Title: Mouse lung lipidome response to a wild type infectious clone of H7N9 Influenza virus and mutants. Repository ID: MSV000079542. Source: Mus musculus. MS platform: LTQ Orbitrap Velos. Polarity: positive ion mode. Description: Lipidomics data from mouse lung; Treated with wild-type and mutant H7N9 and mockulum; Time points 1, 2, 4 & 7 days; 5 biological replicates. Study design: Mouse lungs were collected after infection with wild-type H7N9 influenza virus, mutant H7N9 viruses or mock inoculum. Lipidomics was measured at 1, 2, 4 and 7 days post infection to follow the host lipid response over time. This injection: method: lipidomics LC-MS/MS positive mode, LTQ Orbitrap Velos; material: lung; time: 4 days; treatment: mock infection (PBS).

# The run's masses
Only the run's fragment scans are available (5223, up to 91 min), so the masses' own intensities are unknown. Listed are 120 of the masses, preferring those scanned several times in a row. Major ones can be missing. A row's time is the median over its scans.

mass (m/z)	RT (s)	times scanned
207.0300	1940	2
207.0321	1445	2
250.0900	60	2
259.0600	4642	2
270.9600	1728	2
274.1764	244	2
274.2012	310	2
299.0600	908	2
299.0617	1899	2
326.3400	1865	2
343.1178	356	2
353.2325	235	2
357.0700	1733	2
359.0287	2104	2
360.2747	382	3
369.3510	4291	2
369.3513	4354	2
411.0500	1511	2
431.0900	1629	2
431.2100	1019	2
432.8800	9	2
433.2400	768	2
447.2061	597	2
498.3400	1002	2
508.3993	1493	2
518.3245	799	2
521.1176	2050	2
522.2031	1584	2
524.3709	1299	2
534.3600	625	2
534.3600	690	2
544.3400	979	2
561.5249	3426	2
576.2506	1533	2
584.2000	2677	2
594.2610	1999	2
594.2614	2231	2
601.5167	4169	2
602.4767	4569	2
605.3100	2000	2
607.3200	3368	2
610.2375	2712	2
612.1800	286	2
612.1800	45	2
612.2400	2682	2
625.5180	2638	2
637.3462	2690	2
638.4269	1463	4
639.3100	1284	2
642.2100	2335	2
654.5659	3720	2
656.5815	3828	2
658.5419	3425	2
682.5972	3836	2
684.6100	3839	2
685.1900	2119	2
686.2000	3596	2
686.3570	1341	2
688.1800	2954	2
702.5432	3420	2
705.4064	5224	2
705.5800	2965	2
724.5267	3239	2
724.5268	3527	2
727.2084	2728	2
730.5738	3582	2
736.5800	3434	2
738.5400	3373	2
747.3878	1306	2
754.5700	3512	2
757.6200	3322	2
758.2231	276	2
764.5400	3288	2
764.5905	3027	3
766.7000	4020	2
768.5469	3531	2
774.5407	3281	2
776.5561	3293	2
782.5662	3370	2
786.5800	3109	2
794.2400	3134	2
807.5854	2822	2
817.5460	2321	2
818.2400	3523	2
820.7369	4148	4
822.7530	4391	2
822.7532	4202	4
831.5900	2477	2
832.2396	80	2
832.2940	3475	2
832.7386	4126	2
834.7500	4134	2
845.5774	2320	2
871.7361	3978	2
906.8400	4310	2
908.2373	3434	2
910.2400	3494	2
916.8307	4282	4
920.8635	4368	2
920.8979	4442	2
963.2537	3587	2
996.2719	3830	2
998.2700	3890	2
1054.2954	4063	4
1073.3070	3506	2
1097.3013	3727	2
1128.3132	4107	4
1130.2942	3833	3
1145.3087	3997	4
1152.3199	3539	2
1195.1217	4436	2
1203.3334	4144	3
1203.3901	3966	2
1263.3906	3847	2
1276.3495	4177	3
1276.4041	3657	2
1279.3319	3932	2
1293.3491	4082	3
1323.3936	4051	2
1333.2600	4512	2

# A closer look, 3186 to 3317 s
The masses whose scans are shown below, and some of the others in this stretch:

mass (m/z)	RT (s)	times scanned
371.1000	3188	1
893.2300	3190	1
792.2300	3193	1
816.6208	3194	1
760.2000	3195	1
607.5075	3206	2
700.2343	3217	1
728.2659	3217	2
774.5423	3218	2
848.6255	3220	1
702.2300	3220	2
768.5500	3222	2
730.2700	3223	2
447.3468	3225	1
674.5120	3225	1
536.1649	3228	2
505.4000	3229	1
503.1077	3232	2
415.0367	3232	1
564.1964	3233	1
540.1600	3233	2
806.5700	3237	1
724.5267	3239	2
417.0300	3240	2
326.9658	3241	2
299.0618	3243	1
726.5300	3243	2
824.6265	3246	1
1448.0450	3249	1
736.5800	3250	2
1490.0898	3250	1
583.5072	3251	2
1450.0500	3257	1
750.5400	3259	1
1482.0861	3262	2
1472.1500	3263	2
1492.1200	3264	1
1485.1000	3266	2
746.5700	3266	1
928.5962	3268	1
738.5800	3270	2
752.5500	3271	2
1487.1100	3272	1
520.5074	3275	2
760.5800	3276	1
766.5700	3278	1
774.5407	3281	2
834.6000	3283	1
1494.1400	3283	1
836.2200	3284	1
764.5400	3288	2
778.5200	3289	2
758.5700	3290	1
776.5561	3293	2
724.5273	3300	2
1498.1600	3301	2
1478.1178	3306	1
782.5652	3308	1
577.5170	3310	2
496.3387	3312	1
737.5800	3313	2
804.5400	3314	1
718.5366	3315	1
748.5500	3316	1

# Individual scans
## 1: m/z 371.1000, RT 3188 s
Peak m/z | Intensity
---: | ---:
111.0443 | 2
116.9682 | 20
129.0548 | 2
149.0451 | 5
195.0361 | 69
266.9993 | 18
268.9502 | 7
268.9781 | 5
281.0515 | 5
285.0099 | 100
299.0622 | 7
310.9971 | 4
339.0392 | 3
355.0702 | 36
Reads as siloxane background ion. Estimated probability 0.95.

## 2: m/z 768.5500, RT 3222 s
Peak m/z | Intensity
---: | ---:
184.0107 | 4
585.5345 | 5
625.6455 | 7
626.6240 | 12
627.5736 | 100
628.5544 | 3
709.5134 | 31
Ion formula probably C41H80NNaO8P+. Estimated probability 0.73. Class: Glycerophospholipids. A better scan would help confirm this.

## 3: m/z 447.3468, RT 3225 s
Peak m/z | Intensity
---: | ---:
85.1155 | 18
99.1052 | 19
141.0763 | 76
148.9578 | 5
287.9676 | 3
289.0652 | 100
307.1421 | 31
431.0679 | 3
Ion formula probably C28H47O4+. A better scan would help confirm this. Some main peaks are unassigned, so the spectrum may be mixed.

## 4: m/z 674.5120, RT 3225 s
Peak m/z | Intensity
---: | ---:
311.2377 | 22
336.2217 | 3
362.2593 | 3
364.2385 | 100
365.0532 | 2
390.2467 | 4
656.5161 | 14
Probably PE 32:0, C37H74NO8P, as [M+H-H2O]+. A better scan would help confirm this. Estimated probability 0.70.

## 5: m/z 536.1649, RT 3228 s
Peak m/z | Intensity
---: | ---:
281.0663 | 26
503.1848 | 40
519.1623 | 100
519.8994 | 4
Reads as siloxane background ion. A better scan would help confirm this. Estimated probability 0.93.

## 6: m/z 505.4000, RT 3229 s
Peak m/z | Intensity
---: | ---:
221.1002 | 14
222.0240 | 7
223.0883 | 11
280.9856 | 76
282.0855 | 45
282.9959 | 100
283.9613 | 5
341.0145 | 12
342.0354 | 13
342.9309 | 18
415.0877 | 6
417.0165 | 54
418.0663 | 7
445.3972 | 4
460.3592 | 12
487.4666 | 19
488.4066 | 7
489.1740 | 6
Reads as siloxane background ion. A better scan would help confirm this. Estimated probability 0.93.

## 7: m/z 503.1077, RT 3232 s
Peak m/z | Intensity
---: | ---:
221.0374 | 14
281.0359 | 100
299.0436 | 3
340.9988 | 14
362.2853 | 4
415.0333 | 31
Reads as siloxane background ion. A better scan would help confirm this. Estimated probability 0.93.

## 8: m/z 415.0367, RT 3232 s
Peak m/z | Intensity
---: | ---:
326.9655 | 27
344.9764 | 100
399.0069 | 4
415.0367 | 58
Reads as inorganic or metal-containing ion. Estimated probability 0.80.

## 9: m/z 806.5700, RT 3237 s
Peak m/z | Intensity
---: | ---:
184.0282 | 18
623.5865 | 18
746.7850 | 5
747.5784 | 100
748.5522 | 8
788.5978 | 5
Ion formula probably C46H81NO8P+. A better scan would help confirm this.

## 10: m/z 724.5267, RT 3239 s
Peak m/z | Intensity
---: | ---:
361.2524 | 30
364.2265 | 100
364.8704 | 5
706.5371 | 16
Ion formula probably C41H75NO7P+. Estimated probability 0.84. Class: Glycerophospholipids. A better scan would help confirm this.

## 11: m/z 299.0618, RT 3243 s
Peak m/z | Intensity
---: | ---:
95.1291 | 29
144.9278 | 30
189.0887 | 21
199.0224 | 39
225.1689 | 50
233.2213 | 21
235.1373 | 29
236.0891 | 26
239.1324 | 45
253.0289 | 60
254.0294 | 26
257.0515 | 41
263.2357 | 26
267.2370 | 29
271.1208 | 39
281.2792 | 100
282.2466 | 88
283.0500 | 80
Precursor loses C2H2O to 257.0515.

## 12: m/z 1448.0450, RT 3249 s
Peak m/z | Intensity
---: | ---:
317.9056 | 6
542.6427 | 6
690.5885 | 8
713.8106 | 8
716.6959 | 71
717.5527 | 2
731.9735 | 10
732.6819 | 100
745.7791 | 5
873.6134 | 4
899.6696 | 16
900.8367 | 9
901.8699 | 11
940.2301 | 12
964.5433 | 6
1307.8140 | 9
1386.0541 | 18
Ion formula probably C82H149N2O14P2+. Another ion of the same compound would help confirm this. Some main peaks are unassigned, so the spectrum may be mixed.

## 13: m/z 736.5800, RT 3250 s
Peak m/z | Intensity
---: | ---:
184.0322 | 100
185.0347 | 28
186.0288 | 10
A weak lead: PC O-32:0;O, C40H82NO8P, [M+H]+. A better scan would help confirm this. Estimated probability 0.77.

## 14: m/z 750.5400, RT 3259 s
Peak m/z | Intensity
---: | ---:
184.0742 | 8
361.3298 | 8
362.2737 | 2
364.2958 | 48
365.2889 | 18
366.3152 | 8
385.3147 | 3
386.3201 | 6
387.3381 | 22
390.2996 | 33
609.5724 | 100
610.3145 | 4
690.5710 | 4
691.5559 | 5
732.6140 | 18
Ion formula probably C43H77NO7P+. A better scan would help confirm this.

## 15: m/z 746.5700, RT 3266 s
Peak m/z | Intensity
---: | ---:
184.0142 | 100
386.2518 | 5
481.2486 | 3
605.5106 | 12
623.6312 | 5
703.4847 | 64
Ion formula probably C41H81NO8P+. A better scan would help confirm this. Estimated probability 0.69.

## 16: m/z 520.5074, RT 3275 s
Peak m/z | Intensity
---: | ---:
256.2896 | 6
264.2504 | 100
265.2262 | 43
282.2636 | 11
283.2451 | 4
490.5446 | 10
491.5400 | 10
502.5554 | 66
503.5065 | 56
The ion is C34H66NO2+. A better scan would help confirm this. Some main peaks are unassigned, so the spectrum may be mixed.

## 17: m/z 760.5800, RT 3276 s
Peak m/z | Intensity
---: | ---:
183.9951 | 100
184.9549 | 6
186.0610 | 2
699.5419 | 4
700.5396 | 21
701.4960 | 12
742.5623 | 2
A weak lead: PC 34:1, C42H82NO8P, [M+H]+. Another ion of the same compound would help confirm this. Estimated probability 0.63.

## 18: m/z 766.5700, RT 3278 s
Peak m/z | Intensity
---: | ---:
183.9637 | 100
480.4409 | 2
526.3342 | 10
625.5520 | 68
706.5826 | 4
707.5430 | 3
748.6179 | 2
Precursor loses C2H8NO4P to 625.5520. Ion formula probably C44H81NO7P+. Estimated probability 0.82. Class: Glycerophospholipids. A better scan would help confirm this.

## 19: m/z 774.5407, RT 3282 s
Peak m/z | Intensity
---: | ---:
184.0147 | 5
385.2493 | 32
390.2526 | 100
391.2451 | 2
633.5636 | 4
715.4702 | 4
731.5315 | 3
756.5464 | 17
The ion is C45H77NO7P+. Estimated probability 0.97. Class: Glycerophospholipids. A better scan would help confirm this.

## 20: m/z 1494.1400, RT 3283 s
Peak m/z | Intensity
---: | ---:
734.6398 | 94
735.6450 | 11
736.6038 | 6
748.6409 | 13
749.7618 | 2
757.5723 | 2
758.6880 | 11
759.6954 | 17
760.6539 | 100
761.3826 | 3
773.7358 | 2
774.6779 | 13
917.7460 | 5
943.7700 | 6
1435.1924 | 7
Ion formula probably C80H164N2NaO16P2+. Another ion of the same compound would help confirm this. Some main peaks are unassigned, so the spectrum may be mixed.

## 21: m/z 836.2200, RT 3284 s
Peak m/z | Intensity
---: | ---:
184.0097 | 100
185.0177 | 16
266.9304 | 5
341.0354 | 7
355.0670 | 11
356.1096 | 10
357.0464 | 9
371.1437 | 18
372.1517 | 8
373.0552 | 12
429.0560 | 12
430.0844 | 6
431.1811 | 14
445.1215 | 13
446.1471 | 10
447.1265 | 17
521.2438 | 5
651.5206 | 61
Reads as siloxane background ion. A better scan would help confirm this. Estimated probability 0.93.

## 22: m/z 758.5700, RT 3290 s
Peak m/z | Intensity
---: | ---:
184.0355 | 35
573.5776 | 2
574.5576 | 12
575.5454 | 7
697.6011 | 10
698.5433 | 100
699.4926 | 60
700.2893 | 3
Ion formula probably C42H81NO8P+. A better scan would help confirm this.

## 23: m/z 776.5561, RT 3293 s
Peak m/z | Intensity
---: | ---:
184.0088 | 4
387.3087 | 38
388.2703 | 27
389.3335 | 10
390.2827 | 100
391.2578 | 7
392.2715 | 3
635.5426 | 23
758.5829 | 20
Ion formula probably C45H79NO7P+. A better scan would help confirm this.

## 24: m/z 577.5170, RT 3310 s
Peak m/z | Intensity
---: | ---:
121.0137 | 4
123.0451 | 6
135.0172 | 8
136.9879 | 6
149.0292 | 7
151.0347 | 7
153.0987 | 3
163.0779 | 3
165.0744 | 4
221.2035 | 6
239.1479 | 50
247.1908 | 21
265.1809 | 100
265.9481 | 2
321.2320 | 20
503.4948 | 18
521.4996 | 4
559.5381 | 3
Ion C37H69O4+, likely [M+H-H2O]+ of C37H70O5; structure open. Estimated probability 0.88. Class: Glycerolipids. A better scan would help confirm this.

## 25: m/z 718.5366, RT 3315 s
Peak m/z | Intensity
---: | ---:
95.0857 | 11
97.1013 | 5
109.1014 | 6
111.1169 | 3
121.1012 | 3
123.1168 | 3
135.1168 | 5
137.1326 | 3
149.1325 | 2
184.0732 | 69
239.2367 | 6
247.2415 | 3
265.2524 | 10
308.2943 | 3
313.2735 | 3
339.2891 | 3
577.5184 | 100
The ion is C39H77NO8P+. Estimated probability 1.00. Class: Glycerophospholipids.

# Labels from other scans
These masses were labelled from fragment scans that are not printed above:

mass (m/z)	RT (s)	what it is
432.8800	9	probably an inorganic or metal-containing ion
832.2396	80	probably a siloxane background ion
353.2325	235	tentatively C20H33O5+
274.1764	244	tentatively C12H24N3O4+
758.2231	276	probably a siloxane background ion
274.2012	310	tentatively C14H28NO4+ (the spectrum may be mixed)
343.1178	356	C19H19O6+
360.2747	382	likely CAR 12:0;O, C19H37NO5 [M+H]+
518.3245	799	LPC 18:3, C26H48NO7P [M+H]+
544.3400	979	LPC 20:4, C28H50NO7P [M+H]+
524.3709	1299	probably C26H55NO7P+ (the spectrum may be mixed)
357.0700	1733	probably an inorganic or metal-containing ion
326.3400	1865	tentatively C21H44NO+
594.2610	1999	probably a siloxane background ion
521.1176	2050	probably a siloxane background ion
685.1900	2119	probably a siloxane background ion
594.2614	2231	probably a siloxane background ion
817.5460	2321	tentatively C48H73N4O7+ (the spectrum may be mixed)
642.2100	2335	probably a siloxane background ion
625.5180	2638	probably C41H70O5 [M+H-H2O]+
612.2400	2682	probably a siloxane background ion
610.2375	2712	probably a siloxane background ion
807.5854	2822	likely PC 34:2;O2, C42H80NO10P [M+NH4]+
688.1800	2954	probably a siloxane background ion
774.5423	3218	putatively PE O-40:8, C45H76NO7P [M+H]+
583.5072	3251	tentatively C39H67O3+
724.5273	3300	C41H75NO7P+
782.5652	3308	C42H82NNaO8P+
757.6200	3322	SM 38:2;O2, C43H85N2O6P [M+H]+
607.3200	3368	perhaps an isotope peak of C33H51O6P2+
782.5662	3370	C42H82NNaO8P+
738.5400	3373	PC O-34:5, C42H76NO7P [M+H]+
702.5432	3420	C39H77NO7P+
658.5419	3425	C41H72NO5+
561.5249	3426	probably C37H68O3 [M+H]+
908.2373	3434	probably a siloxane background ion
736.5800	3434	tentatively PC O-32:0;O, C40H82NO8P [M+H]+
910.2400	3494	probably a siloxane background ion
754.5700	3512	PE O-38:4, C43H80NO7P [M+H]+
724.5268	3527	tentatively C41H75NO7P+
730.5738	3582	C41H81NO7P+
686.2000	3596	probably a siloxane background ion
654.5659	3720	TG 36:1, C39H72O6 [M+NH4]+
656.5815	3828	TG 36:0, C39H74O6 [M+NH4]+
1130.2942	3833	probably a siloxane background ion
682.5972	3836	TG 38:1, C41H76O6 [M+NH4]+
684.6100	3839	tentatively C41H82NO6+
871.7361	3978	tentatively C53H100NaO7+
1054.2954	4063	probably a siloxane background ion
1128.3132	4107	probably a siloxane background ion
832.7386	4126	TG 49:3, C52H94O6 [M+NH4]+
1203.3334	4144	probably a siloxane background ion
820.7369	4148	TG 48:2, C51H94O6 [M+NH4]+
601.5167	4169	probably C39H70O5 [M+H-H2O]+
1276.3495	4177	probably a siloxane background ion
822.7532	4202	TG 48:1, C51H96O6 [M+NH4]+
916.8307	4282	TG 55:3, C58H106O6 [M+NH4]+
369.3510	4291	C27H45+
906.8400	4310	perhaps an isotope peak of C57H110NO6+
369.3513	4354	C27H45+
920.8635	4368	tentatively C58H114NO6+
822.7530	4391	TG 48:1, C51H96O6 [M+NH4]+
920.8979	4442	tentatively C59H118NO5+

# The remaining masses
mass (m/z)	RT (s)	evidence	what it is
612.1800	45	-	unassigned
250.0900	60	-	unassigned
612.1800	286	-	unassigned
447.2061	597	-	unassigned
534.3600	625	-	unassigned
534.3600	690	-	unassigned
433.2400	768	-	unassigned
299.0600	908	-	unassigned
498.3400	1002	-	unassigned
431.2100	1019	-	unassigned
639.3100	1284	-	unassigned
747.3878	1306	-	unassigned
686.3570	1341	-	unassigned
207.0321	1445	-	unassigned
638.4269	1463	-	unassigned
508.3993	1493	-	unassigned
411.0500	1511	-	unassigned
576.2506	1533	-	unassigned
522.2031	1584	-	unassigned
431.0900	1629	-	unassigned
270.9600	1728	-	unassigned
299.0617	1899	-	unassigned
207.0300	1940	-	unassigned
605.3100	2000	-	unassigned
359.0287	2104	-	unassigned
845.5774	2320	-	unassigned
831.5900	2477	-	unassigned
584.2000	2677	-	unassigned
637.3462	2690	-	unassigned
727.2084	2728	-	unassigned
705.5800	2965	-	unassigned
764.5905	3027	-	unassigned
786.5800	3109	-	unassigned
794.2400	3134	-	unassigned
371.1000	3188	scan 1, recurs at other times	probably a siloxane background ion (perhaps background, or a peak's tail)
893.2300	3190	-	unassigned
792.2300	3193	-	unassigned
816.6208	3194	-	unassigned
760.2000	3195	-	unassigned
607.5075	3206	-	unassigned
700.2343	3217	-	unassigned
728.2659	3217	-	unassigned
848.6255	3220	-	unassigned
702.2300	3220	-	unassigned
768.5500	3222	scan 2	tentatively C41H80NNaO8P+
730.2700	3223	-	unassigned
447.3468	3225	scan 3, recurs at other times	tentatively C28H47O4+ (the spectrum may be mixed) (perhaps background, or a peak's tail)
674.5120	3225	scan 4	likely PE 32:0, C37H74NO8P [M+H-H2O]+
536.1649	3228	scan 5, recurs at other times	probably a siloxane background ion (perhaps background, or a peak's tail)
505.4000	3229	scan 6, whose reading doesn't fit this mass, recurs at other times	unassigned (perhaps background, or a peak's tail)
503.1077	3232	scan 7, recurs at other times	probably a siloxane background ion (perhaps background, or a peak's tail)
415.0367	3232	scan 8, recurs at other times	probably an inorganic or metal-containing ion (perhaps background, or a peak's tail)
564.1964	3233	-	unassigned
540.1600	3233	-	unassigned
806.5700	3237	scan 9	tentatively C46H81NO8P+
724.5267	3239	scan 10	tentatively C41H75NO7P+
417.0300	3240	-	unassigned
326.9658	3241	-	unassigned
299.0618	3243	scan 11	unassigned
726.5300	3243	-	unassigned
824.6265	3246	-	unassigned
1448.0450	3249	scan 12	tentatively C82H149N2O14P2+ (the spectrum may be mixed)
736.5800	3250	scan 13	tentatively PC O-32:0;O, C40H82NO8P [M+H]+
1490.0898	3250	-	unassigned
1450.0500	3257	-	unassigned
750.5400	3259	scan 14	tentatively C43H77NO7P+
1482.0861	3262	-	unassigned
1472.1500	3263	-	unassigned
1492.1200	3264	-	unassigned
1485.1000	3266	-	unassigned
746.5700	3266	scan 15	tentatively C41H81NO8P+
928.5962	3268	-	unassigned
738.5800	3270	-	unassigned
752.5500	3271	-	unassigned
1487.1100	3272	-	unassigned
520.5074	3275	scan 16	probably C34H66NO2+ (the spectrum may be mixed)
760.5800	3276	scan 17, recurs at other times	tentatively PC 34:1, C42H82NO8P [M+H]+ (perhaps background, or a peak's tail)
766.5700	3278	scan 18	tentatively C44H81NO7P+
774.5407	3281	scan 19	probably C45H77NO7P+
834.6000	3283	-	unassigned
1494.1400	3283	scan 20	tentatively C80H164N2NaO16P2+ (the spectrum may be mixed)
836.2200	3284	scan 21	probably a siloxane background ion
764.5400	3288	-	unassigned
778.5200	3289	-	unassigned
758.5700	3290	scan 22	tentatively C42H81NO8P+
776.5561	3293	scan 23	tentatively C45H79NO7P+
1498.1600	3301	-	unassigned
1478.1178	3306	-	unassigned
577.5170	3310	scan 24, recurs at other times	probably C37H70O5 [M+H-H2O]+ (perhaps background, or a peak's tail)
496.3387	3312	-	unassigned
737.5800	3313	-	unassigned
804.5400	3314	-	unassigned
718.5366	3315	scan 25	C39H77NO8P+
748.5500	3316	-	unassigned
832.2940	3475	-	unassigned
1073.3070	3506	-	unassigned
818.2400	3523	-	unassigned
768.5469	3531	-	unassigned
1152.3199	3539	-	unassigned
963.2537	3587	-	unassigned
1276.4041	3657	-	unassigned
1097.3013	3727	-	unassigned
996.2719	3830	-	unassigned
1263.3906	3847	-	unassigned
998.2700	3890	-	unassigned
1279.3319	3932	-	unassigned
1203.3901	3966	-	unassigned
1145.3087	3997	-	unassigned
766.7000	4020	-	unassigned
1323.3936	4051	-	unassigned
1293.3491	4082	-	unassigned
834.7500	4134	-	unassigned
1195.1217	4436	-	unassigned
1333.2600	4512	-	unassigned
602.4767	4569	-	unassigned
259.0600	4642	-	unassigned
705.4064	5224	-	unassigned